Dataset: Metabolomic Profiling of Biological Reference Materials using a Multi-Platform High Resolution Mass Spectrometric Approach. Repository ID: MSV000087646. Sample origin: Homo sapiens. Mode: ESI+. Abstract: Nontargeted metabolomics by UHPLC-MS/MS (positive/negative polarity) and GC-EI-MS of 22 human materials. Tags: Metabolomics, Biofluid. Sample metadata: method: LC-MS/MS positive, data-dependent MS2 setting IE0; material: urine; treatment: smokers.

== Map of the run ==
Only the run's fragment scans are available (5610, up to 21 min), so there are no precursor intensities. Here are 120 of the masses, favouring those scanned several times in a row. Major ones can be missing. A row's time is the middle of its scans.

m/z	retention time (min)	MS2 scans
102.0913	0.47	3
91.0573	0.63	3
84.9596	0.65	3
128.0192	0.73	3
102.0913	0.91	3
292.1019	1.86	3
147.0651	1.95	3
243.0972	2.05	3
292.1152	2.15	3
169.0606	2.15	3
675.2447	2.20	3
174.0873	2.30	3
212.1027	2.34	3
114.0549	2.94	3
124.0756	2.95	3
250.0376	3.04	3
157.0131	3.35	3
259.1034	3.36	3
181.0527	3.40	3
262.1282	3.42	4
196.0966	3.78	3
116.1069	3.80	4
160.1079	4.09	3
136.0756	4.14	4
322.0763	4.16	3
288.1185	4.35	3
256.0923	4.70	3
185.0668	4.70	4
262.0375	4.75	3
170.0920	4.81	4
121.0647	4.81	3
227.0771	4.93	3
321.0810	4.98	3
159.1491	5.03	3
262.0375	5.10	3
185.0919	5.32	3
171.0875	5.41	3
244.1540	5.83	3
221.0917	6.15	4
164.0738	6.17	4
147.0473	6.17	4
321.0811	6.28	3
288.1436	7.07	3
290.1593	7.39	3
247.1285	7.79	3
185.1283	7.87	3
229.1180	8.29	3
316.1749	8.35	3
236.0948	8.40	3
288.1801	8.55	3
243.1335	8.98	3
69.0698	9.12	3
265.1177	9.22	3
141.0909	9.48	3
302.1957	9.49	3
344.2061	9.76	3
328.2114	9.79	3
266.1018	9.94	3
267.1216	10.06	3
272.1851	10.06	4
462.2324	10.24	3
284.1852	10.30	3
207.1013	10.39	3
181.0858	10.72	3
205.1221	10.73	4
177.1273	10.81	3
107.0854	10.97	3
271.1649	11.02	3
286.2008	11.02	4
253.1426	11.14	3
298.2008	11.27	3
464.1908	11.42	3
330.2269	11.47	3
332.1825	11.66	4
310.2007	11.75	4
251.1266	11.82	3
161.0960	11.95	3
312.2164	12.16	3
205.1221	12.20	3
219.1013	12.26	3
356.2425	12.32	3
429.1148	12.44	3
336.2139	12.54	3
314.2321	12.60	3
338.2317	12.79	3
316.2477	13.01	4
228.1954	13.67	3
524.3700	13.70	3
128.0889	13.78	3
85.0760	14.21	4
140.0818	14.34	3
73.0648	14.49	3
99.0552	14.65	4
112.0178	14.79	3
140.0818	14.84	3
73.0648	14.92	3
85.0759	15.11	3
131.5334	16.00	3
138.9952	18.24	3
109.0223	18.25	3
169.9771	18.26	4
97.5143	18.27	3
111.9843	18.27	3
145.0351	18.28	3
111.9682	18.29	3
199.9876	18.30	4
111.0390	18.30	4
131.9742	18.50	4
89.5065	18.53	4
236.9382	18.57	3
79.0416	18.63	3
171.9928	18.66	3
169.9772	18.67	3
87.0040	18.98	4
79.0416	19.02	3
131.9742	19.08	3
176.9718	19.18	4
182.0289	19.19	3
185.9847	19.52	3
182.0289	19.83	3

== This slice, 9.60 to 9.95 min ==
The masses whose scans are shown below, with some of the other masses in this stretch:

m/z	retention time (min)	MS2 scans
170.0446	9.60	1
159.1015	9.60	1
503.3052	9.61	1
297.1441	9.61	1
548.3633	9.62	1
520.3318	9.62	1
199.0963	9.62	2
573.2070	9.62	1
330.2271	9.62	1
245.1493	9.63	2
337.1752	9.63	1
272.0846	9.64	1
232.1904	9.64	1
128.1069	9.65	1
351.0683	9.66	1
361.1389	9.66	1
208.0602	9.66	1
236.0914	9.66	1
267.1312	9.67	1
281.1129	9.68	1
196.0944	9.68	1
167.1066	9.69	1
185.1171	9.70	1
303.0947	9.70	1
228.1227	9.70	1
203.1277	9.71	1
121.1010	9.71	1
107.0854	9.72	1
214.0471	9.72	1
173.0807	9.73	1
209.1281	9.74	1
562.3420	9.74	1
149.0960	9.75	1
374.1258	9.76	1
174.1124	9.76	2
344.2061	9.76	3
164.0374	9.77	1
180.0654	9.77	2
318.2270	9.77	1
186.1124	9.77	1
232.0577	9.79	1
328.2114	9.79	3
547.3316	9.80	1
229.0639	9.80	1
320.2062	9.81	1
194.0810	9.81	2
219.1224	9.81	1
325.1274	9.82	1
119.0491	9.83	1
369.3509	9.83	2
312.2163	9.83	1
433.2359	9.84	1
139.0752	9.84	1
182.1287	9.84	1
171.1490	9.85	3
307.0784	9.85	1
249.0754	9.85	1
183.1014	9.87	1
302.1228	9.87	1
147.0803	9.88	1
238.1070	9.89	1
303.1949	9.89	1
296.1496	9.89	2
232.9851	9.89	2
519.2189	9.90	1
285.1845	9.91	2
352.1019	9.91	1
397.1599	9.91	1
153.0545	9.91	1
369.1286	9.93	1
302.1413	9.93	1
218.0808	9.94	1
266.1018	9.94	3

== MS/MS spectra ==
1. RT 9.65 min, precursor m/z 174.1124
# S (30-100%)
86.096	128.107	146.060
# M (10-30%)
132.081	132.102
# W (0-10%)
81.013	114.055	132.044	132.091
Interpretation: Ion C8H16NO3+, likely [M+H]+ of C8H15NO3; structure open. Class: Carboxylic acids and derivatives.
Possible structures for C8H15NO3 [M+H]+ (probability): N-acetyl-l-leucine, CC(=O)NC(CC(C)C)C(=O)O: 38% | N-acetyl-d-norleucine, CCCCC(NC(C)=O)C(=O)O: 7% | N-Acetyl-allo-isoleucine, CCC(C)C(NC(C)=O)C(=O)O: 4% | other: 51%
Annotated peaks: 86.096 C5H12N+ | 114.055 C5H8NO2+ | 128.107 C7H14NO+ | 132.102 C6H14NO2+

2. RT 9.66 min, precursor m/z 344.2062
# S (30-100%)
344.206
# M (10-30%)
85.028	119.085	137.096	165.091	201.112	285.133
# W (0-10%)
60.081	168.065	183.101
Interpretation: Level 3: CAR 10:2;O2 | C17H29NO6 | [M+H]+.
Annotated peaks: 60.081 C3H10N+ | 85.028 C4H5O2+ | 119.085 C9H11+ | 137.096 C9H13O+ | 165.091 C10H13O2+ | 168.065 C8H10NO3+ | 183.101 C10H15O3+ | 201.112 C10H17O4+ | 285.133 C14H21O6+ | 344.206 C17H30NO6+ (precursor)

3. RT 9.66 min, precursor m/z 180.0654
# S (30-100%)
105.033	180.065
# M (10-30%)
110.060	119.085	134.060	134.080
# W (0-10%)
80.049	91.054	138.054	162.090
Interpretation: Likely Hippuric acid, O=C(O)CNC(=O)c1ccccc1 (C9H9NO3, [M+H]+).
Possible structures for C9H9NO3 [M+H]+ (probability): Hippuric acid, O=C(O)CNC(=O)c1ccccc1: 87% | other: 13%
Annotated peaks: 80.049 C5H6N+ | 91.054 C7H7+ | 105.033 C7H5O+ benzoyl | 110.060 C6H8NO+ | 134.060 C8H8NO+ | 138.054 C7H8NO2+ | 180.065 C9H10NO3+ (precursor)

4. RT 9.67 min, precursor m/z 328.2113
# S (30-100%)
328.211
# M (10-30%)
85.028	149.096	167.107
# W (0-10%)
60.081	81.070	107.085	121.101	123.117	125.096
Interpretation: acylcarnitine; CAR 10:2;O; C17H29NO5; [M+H]+. Only the carbons, unsaturation and extra oxygens of the chain are known.
Annotated peaks: 60.081 C3H10N+ | 81.070 C6H9+ | 85.028 C4H5O2+ | 107.085 C8H11+ | 121.101 C9H13+ | 123.117 C9H15+ | 125.096 C8H13O+ | 149.096 C10H13O+ | 167.107 C10H15O2+ | 328.211 C17H30NO5+ (precursor)

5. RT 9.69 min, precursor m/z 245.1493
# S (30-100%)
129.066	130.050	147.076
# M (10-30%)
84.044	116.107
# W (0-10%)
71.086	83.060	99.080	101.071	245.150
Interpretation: Level 2: C11H20N2O4 | [M+H]+ | CCCCCC(=O)NC(CCC(N)=O)C(=O)O.
Annotated peaks: 71.086 C5H11+ (*CCCCC) | 83.060 C4H7N2+ | 84.044 C4H6NO+ | 99.080 C6H11O+ (*C(=O)CCCCC) | 101.071 C4H9N2O+ | 116.107 C6H14NO+ (*NC(=O)CCCCC) | 129.066 C5H9N2O2+ | 130.050 C5H8NO3+ (*C(CCC(N)=O)C(=O)O) | 147.076 C5H11N2O3+ (*NC(CCC(N)=O)C(=O)O) | 245.150 C11H21N2O4+ (precursor)

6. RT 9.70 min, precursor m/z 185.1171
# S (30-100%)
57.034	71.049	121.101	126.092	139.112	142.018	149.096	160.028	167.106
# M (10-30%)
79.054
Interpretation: Ion C10H17O3+, likely [M+H]+ of C10H16O3; structure open.
Annotated peaks: 57.034 C3H5O+ | 71.049 C4H7O+ | 79.054 C6H7+ | 121.101 C9H13+ | 139.112 C9H15O+ | 149.096 C10H13O+ | 167.106 C10H15O2+

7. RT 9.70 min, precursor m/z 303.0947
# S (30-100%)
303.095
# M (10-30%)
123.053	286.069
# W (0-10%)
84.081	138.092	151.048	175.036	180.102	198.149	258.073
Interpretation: Ion C13H16N2NaO5+, likely [M+Na]+ of C13H16N2O5; structure open.
Possible structures for C13H16N2O5 [M+Na]+ (probability): 5-amino-2-[(3-methoxybenzoyl)amino]-5-oxopentanoic acid, COc1cccc(C(=O)NC(CCC(N)=O)C(=O)O)c1: 22% | 5-amino-2-[(4-methoxybenzoyl)amino]-5-oxopentanoic acid, COc1ccc(C(=O)NC(CCC(N)=O)C(=O)O)cc1 (in silico): 4% | other: 74%
Annotated peaks: 84.081 C5H10N+ | 123.053 C4H8N2NaO+ | 138.092 C8H12NO+ | 151.048 C5H8N2NaO2+ | 175.036 C8H8NaO3+ | 180.102 C10H14NO2+ | 258.073 C12H13NNaO4+ | 286.069 C13H13NNaO5+ | 303.095 C13H16N2NaO5+ (precursor)

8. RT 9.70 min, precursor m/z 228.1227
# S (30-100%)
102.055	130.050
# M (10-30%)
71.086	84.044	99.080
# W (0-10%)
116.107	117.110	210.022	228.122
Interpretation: Comes out with scan 5, and the two masses fit one molecule, C11H20N2O4, as [M+H]+ there and [M+H-NH3]+ here. The ion is then C11H18NO4+.
Annotated peaks: 71.086 C5H11+ | 84.044 C4H6NO+ | 99.080 C6H11O+ | 102.055 C4H8NO2+ | 116.107 C6H14NO+ | 130.050 C5H8NO3+ | 228.122 C11H18NO4+ (precursor)

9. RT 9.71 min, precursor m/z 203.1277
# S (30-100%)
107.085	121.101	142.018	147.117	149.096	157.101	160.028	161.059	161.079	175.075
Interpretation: Ion formula C10H19O4+; adduct and structure open.

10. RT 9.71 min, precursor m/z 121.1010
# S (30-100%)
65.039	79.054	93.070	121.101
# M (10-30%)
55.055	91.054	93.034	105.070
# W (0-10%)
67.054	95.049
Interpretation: Ion formula C9H13+; adduct and structure open.
Annotated peaks: 55.055 C4H7+ | 65.039 C5H5+ | 67.054 C5H7+ | 79.054 C6H7+ | 91.054 C7H7+ | 93.070 C7H9+ | 105.070 C8H9+ | 121.101 C9H13+ (precursor)

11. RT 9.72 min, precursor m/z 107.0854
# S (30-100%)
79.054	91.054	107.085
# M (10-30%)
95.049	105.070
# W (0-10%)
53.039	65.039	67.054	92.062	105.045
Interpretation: Ion formula C8H11+; adduct and structure open.
Annotated peaks: 53.039 C4H5+ | 65.039 C5H5+ | 67.054 C5H7+ | 79.054 C6H7+ | 91.054 C7H7+ | 107.085 C8H11+ (precursor)

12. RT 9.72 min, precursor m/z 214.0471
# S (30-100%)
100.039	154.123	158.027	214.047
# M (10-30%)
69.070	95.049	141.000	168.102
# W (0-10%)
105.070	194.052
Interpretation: Ion formula C10H9NNaO3+; adduct and structure open. Another ion of the same compound would help confirm this.

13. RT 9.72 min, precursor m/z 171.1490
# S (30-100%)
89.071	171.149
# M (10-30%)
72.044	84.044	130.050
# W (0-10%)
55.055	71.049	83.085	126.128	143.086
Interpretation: Ion C9H19N2O+, likely [M+H]+ of C9H18N2O; structure open.
Possible structures for C9H18N2O [M+H]+ (probability): 3-Cyclohexyl-1,1-dimethylurea, CN(C)C(=O)NC1CCCCC1: 11% | other: 89%
Annotated peaks: 55.055 C4H7+ | 71.049 C4H7O+ | 72.044 C3H6NO+ | 83.085 C6H11+ | 84.044 C4H6NO+ | 89.071 C3H9N2O+ | 126.128 C8H16N+ | 171.149 C9H19N2O+ (precursor)

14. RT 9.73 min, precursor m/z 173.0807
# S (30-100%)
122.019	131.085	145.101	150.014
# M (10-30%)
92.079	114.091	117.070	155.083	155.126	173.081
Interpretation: Best ion formula, uncertain: C8H13O4+.

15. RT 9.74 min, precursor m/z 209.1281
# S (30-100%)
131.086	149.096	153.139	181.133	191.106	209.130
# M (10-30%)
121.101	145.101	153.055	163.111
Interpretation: Losses from the precursor: CO to 181.133. Low-mass fragments fit 163.111 C11H15O+, 153.139 C9H17N2+, 149.096 C10H13O+, 131.086 C10H11+, 121.101 C9H13+. No formula scored well. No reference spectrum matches.

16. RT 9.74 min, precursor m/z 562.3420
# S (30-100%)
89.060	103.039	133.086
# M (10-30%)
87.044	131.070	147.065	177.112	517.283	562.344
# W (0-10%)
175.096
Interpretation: Ion C24H52NO13+, likely [M+NH4]+ of C24H48O13; structure open.
Possible structures for C24H48O13 [M+NH4]+ (probability): CCOC(=O)COCCOCCOCCOCCOCCOCCOCCOCCOCCOCCO (in silico): 19% | COC(=O)CCOCCOCCOCCOCCOCCOCCOCCOCCOCCOCCO: 3% | other: 78%
Annotated peaks: 87.044 C4H7O2+ | 89.060 C4H9O2+ | 103.039 C4H7O3+ | 131.070 C6H11O3+ | 133.086 C6H13O3+ | 147.065 C6H11O4+ | 175.096 C8H15O4+ | 177.112 C8H17O4+ | 562.344 C24H52NO13+ (precursor)

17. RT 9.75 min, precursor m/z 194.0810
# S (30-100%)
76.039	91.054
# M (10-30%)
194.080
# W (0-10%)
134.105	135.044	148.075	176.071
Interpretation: [M+H]+ of C10H11NO3: Phenylacetylglycine, O=C(O)CNC(=O)Cc1ccccc1.
Possible structures for C10H11NO3 [M+H]+ (probability): Phenylacetylglycine, O=C(O)CNC(=O)Cc1ccccc1: 92% | other: 8%
Annotated peaks: 76.039 C2H6NO2+ | 91.054 C7H7+ benzyl/tropylium | 176.071 C10H10NO2+ | 194.080 C10H12NO3+ (precursor)

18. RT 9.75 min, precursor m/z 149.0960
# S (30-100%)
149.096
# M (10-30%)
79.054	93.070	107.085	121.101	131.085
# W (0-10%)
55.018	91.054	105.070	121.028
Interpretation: Comes out with scan 6, and together they fit one molecule, C10H16O3, as [M+H]+ there and [M+H-2H2O]+ here. The ion is then C10H13O+.
Annotated peaks: 55.018 C3H3O+ | 79.054 C6H7+ | 91.054 C7H7+ | 93.070 C7H9+ | 105.070 C8H9+ | 107.085 C8H11+ | 121.101 C9H13+ | 131.085 C10H11+ | 149.096 C10H13O+ (precursor)

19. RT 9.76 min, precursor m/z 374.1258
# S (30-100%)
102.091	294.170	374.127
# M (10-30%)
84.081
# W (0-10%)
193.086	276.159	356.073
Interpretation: Ion C16H24NO7S+, likely [M+H]+ of C16H23NO7S; structure open.
Possible structures for C16H23NO7S [M+H]+ (probability): O=C(CCCCc1ccc(O)c(OS(=O)(=O)O)c1)N1CCC(O)CC1: 46% | O=C(CCCCc1ccc(O)c(OS(=O)(=O)O)c1)N1CCCC(O)C1 (in silico): 3% | other: 51%
Annotated peaks: 84.081 C5H10N+ | 102.091 C5H12NO+ | 193.086 C11H13O3+ | 276.159 C16H22NO3+ | 294.170 C16H24NO4+ | 374.127 C16H24NO7S+ (precursor)

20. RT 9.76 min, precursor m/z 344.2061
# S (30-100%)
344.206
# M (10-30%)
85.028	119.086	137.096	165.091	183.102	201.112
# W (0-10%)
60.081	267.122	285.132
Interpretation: Fragments are those of a acylcarnitine. Mass fits CAR 10:2;O2, C17H29NO6, as [M+H]+.
Annotated peaks: 60.081 C3H10N+ | 85.028 C4H5O2+ | 119.086 C9H11+ | 137.096 C9H13O+ | 165.091 C10H13O2+ | 183.102 C10H15O3+ | 201.112 C10H17O4+ | 267.122 C14H19O5+ | 285.132 C14H21O6+ | 344.206 C17H30NO6+ (precursor)

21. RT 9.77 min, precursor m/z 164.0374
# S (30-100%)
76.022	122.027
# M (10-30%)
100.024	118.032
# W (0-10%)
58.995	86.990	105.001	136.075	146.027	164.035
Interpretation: C5H9NO3S, seen as [M+H]+. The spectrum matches N-acetyl-l-cysteine, CC(=O)NC(CS)C(=O)O (MSI level 2).
Annotated peaks: 58.995 C2H3S+ | 76.022 C2H6NS+ | 86.990 C3H3OS+ | 105.001 C3H5O2S+ | 118.032 C4H8NOS+ | 122.027 C3H8NO2S+ | 146.027 C5H8NO2S+

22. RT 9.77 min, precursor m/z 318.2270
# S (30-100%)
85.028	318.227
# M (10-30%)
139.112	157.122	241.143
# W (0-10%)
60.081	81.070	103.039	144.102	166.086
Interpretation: Level 3: CAR 9:0;O | C16H31NO5 | [M+H]+.
Annotated peaks: 60.081 C3H10N+ | 81.070 C6H9+ | 85.028 C4H5O2+ | 103.039 C4H7O3+ | 139.112 C9H15O+ | 144.102 C7H14NO2+ | 157.122 C9H17O2+ | 166.086 C9H12NO2+ | 241.143 C13H21O4+ | 318.227 C16H32NO5+ (precursor)

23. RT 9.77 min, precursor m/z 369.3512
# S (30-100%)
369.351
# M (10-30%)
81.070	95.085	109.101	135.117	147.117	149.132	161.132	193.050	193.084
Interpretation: Tentatively 5-beta-cholestan-3-beta,6-beta-diol, CC(C)CCCC(C)C1CCC2C3CC(O)C4CC(O)CCC4(C)C3CCC12C or a related isomer (C27H48O2, [M+H-2H2O]+).
Annotated peaks: 81.070 C6H9+ | 95.085 C7H11+ | 109.101 C8H13+ | 135.117 C10H15+ | 147.117 C11H15+ | 149.132 C11H17+ | 161.132 C12H17+ | 369.351 C27H45+ (precursor)

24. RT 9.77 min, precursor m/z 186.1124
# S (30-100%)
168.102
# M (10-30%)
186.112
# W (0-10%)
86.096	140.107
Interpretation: Ion formula C9H16NO3+; adduct and structure open.
Annotated peaks: 86.096 C5H12N+ | 168.102 C9H14NO2+ | 186.112 C9H16NO3+ (precursor)

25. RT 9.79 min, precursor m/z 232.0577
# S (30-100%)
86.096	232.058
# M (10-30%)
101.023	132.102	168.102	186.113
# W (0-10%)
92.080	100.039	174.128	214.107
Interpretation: Best ion formula, uncertain: C10H11NNaO4+. Another ion of the same compound would help confirm this.

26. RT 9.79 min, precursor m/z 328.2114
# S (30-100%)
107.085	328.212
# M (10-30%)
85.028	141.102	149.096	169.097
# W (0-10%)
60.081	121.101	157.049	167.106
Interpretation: acylcarnitine; CAR 10:2;O; C17H29NO5; [M+H]+.
Annotated peaks: 60.081 C3H10N+ | 85.028 C4H5O2+ | 107.085 C8H11+ | 121.101 C9H13+ | 149.096 C10H13O+ | 157.049 C7H9O4+ | 167.106 C10H15O2+ | 328.212 C17H30NO5+ (precursor)

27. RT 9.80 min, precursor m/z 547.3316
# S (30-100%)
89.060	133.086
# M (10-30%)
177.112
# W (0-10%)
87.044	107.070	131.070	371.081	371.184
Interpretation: Likely dodecaethylene glycol, OCCOCCOCCOCCOCCOCCOCCOCCOCCOCCOCCOCCO (C24H50O13, [M+H]+).
Possible structures for C24H50O13 [M+H]+ (probability): dodecaethylene glycol, OCCOCCOCCOCCOCCOCCOCCOCCOCCOCCOCCOCCO: 84% | other: 16%
Annotated peaks: 87.044 C4H7O2+ | 89.060 C4H9O2+ (*CCOCCO) | 133.086 C6H13O3+ (*CCOCCOCCO) | 177.112 C8H17O4+ (*CCOCCOCCOCCO)

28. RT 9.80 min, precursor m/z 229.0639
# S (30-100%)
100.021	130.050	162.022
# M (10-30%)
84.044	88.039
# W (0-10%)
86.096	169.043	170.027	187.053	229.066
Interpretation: Ion C9H13N2O3S+, likely [M+H]+ of C9H12N2O3S; structure open.
Possible structures for C9H12N2O3S [M+H]+ (probability): CC(=O)NC(CSc1ccc[nH]1)C(=O)O (in silico): 19% | other: 81%
Annotated peaks: 84.044 C4H6NO+ | 88.039 C3H6NO2+ | 100.021 C4H6NS+ | 130.050 C5H8NO3+ | 162.022 C5H8NO3S+ | 169.043 C7H9N2OS+ | 170.027 C7H8NO2S+ | 187.053 C7H11N2O2S+ | 229.066 C9H13N2O3S+ (precursor)

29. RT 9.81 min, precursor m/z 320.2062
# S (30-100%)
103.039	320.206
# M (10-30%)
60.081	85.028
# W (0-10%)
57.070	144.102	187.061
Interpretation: Best ion formula, uncertain: C15H30NO6+.
Annotated peaks: 60.081 C3H10N+ | 85.028 C4H5O2+ | 103.039 C4H7O3+ | 144.102 C7H14NO2+ | 320.206 C15H30NO6+ (precursor)

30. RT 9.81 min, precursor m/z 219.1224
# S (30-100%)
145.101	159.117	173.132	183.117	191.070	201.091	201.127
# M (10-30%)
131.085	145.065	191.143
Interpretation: Best ion formula, uncertain: C10H19O5+. Another ion of the same compound would help confirm this.

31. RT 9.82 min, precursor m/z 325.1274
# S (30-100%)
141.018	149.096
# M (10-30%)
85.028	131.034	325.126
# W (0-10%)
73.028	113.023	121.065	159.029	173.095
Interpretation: Best ion formula, uncertain: C16H21O7+.
Annotated peaks: 73.028 C3H5O2+ | 85.028 C4H5O2+ | 113.023 C5H5O3+ | 121.065 C8H9O+ | 131.034 C5H7O4+ | 141.018 C6H5O4+ | 149.096 C10H13O+ | 159.029 C6H7O5+ | 173.095 C12H13O+ | 325.126 C16H21O7+ (precursor)

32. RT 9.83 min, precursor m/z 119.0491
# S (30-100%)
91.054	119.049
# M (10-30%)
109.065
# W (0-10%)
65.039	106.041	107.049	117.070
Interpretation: Ion formula C8H7O+; adduct and structure open.
Annotated peaks: 91.054 C7H7+ | 119.049 C8H7O+ (precursor)

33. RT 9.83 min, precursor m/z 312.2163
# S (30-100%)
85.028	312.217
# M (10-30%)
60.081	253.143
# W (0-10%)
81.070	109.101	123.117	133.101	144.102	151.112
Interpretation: Lipid: CAR 10:2 (C17H29NO4, [M+H]+).
Annotated peaks: 60.081 C3H10N+ | 85.028 C4H5O2+ | 109.101 C8H13+ | 123.117 C9H15+ | 133.101 C10H13+ | 144.102 C7H14NO2+ | 151.112 C10H15O+ | 253.143 C14H21O4+ | 312.217 C17H30NO4+ (precursor)

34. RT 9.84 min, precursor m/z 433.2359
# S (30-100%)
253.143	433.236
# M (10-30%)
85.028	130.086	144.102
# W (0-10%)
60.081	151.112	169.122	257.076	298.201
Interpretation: Ion C20H37N2O6S+, likely [M+H]+ of C20H36N2O6S; structure open.
Possible structures for C20H36N2O6S [M+H]+ (probability): CCCCCC=CC(CC(=O)OC(CC(=O)[O-])C[N+](C)(C)C)SCC(N)C(=O)O (in silico): 14% | CCCCCC=CC(CC(=O)OC(CCC(=O)[O-])[N+](C)(C)C)SCC(N)C(=O)O (in silico): 3% | other: 83%
Annotated peaks: 60.081 C3H10N+ | 85.028 C4H5O2+ | 130.086 C6H12NO2+ | 144.102 C7H14NO2+ | 151.112 C10H15O+ | 169.122 C10H17O2+ | 253.143 C14H21O4+ | 298.201 C16H28NO4+ | 433.236 C20H37N2O6S+ (precursor)

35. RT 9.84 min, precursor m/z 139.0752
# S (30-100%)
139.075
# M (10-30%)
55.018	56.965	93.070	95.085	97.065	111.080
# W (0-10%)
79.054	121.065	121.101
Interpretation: Ion formula C8H11O2+; adduct and structure open.
Annotated peaks: 55.018 C3H3O+ | 79.054 C6H7+ | 93.070 C7H9+ | 95.085 C7H11+ | 97.065 C6H9O+ | 111.080 C7H11O+ | 121.065 C8H9O+ | 139.075 C8H11O2+ (precursor)

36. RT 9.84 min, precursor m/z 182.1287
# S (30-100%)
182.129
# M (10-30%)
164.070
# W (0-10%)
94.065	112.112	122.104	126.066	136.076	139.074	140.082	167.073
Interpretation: Best ion formula, uncertain: C9H16N3O+.
Annotated peaks: 94.065 C6H8N+ | 112.112 C7H14N+ | 126.066 C5H8N3O+ | 136.076 C8H10NO+ | 139.074 C6H9N3O+• | 140.082 C6H10N3O+ | 182.129 C9H16N3O+ (precursor)

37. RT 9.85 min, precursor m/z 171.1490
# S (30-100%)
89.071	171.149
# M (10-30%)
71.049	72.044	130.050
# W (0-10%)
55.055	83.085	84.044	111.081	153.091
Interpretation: Ion C9H19N2O+, likely [M+H]+ of C9H18N2O; structure open.
Possible structures for C9H18N2O [M+H]+ (probability): 3-Cyclohexyl-1,1-dimethylurea, CN(C)C(=O)NC1CCCCC1: 11% | other: 89%
Annotated peaks: 55.055 C4H7+ | 71.049 C4H7O+ | 72.044 C3H6NO+ | 83.085 C6H11+ | 84.044 C4H6NO+ | 89.071 C3H9N2O+ | 111.081 C7H11O+ | 171.149 C9H19N2O+ (precursor)

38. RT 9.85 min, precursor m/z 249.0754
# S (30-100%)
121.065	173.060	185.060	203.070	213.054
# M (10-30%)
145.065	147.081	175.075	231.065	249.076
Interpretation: Ion formula C13H13O5+; adduct and structure open.
Annotated peaks: 121.065 C8H9O+ | 145.065 C10H9O+ | 147.081 C10H11O+ | 173.060 C11H9O2+ | 175.075 C11H11O2+ | 185.060 C12H9O2+ | 203.070 C12H11O3+ | 213.054 C13H9O3+ | 231.065 C13H11O4+ | 249.076 C13H13O5+ (precursor)

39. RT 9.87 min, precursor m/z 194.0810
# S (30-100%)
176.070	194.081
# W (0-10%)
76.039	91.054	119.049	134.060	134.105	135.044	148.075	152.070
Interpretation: Ion C10H12NO3+, likely [M+H]+ of C10H11NO3; structure open.
Annotated peaks: 91.054 C7H7+ | 119.049 C8H7O+ | 134.060 C8H8NO+ | 135.044 C8H7O2+ | 148.075 C9H10NO+ | 152.070 C8H10NO2+ | 176.070 C10H10NO2+ | 194.081 C10H12NO3+ (precursor)

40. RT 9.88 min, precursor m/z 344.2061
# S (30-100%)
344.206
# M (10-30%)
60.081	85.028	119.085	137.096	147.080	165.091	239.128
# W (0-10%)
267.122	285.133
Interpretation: Lipid: CAR 10:2;O2 (C17H29NO6, [M+H]+).
Annotated peaks: 60.081 C3H10N+ | 85.028 C4H5O2+ | 119.085 C9H11+ | 137.096 C9H13O+ | 147.080 C10H11O+ | 165.091 C10H13O2+ | 239.128 C13H19O4+ | 267.122 C14H19O5+ | 285.133 C14H21O6+ | 344.206 C17H30NO6+ (precursor)

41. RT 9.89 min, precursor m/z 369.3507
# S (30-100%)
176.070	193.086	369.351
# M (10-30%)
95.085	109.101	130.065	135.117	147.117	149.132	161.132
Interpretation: Ion formula C27H45+; adduct and structure open.
Annotated peaks: 95.085 C7H11+ | 109.101 C8H13+ | 135.117 C10H15+ | 147.117 C11H15+ | 149.132 C11H17+ | 161.132 C12H17+ | 369.351 C27H45+ (precursor)

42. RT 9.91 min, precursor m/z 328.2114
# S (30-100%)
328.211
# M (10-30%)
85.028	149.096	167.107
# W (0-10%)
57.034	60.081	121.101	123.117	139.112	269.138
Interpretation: Lipid: CAR 10:2;O (C17H29NO5, [M+H]+).
Annotated peaks: 57.034 C3H5O+ | 60.081 C3H10N+ | 85.028 C4H5O2+ | 121.101 C9H13+ | 123.117 C9H15+ | 139.112 C9H15O+ | 149.096 C10H13O+ | 167.107 C10H15O2+ | 269.138 C14H21O5+ | 328.211 C17H30NO5+ (precursor)

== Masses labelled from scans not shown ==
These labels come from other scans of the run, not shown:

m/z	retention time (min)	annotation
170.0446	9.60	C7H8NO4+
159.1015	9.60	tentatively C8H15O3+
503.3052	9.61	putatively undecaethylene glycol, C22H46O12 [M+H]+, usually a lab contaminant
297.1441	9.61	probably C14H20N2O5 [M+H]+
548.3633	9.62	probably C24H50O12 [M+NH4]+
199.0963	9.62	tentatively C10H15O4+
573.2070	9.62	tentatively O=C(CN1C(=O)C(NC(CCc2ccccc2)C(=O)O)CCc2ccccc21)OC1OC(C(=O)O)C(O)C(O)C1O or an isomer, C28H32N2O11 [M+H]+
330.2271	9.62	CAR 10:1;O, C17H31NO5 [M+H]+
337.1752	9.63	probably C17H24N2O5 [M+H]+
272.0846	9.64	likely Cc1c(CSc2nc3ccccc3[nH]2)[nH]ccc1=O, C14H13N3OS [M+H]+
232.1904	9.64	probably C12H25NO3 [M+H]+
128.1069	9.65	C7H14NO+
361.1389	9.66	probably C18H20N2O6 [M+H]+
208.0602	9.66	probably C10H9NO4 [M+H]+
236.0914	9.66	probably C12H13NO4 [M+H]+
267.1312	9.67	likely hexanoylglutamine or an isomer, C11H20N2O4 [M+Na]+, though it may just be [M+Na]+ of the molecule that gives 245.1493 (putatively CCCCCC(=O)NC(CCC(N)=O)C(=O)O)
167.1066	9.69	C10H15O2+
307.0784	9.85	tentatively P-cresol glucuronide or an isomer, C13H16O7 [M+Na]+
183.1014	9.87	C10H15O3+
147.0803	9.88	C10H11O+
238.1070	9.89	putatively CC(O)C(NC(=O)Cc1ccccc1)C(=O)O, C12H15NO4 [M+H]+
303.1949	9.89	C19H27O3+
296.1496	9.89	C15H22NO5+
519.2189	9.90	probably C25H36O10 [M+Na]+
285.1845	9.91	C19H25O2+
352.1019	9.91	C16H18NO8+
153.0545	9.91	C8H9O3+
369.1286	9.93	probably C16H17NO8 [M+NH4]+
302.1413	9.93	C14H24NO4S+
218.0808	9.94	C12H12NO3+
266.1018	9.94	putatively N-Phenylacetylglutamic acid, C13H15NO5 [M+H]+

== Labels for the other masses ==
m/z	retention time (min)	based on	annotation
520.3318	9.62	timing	probably [M+NH4]+ of the molecule that gives 503.3052 (putatively undecaethylene glycol), usually a lab contaminant
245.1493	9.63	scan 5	putatively CCCCCC(=O)NC(CCC(N)=O)C(=O)O, C11H20N2O4 [M+H]+
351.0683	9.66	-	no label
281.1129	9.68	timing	probably [M+H]+ of the molecule that gives 303.0947 (C13H16N2O5)
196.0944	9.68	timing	probably [M+Na]+ of the molecule that gives 174.1124 (C8H15NO3)
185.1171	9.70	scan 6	probably C10H16O3 [M+H]+
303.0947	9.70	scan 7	probably C13H16N2O5 [M+Na]+
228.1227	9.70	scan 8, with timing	probably [M+H-NH3]+ of the molecule that gives 245.1493 (putatively CCCCCC(=O)NC(CCC(N)=O)C(=O)O)
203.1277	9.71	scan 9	probably C10H19O4+
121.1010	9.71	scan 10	C9H13+
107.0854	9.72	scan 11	C8H11+
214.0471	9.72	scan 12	probably C10H9NNaO3+
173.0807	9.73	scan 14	tentatively C8H13O4+
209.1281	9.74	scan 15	no label
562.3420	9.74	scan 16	probably C24H48O13 [M+NH4]+
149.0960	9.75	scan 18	C10H13O+
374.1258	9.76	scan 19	probably C16H23NO7S [M+H]+
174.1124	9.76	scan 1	probably C8H15NO3 [M+H]+
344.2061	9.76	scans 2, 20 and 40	CAR 10:2;O2, C17H29NO6 [M+H]+
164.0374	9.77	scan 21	putatively N-acetyl-l-cysteine, C5H9NO3S [M+H]+
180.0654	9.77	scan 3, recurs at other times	likely Hippuric acid, C9H9NO3 [M+H]+ (perhaps background, or a peak's tail)
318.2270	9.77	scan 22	CAR 9:0;O, C16H31NO5 [M+H]+
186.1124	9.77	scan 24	C9H16NO3+
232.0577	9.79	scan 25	tentatively C10H11NNaO4+
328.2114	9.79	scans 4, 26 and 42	CAR 10:2;O, C17H29NO5 [M+H]+
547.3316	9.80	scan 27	likely dodecaethylene glycol, C24H50O13 [M+H]+, usually a lab contaminant
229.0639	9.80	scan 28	probably C9H12N2O3S [M+H]+
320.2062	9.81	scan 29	tentatively C15H30NO6+
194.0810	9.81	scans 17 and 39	Phenylacetylglycine, C10H11NO3 [M+H]+
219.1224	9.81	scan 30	tentatively C10H19O5+
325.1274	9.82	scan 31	tentatively C16H21O7+
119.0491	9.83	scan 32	C8H7O+
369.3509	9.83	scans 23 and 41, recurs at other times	tentatively 5-beta-cholestan-3-beta,6-beta-diol or an isomer, C27H48O2 [M+H-2H2O]+ (perhaps background, or a peak's tail)
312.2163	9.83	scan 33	CAR 10:2, C17H29NO4 [M+H]+
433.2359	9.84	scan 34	probably C20H36N2O6S [M+H]+
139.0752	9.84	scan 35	C8H11O2+
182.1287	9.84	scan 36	tentatively C9H16N3O+
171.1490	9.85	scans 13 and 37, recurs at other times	probably C9H18N2O [M+H]+ (perhaps background, or a peak's tail)
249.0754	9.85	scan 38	C13H13O5+
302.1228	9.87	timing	probably [M+NH4]+ of the molecule that gives 307.0784 (tentatively P-cresol glucuronide or an isomer)
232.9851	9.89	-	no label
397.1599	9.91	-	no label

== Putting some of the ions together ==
- At 9.61 min, 2 masses probably come from one molecule, putatively undecaethylene glycol (C22H46O12), usually a lab contaminant: 503.3052 [M+H]+ and 520.3318 [M+NH4]+.
- At 9.63 min, 2 masses probably come from one molecule, putatively CCCCCC(=O)NC(CCC(N)=O)C(=O)O (C11H20N2O4): 245.1493 [M+H]+ and 228.1227 [M+H-NH3]+.
- At 9.70 min, 2 masses probably come from one molecule, C13H16N2O5: 303.0947 [M+Na]+ and 281.1129 [M+H]+.
- At 9.76 min, 2 masses probably come from one molecule, C8H15NO3: 174.1124 [M+H]+ and 196.0944 [M+Na]+.
- At 9.85 min, 2 masses probably come from one molecule, tentatively P-cresol glucuronide or an isomer (C13H16O7): 307.0784 [M+Na]+ and 302.1228 [M+NH4]+.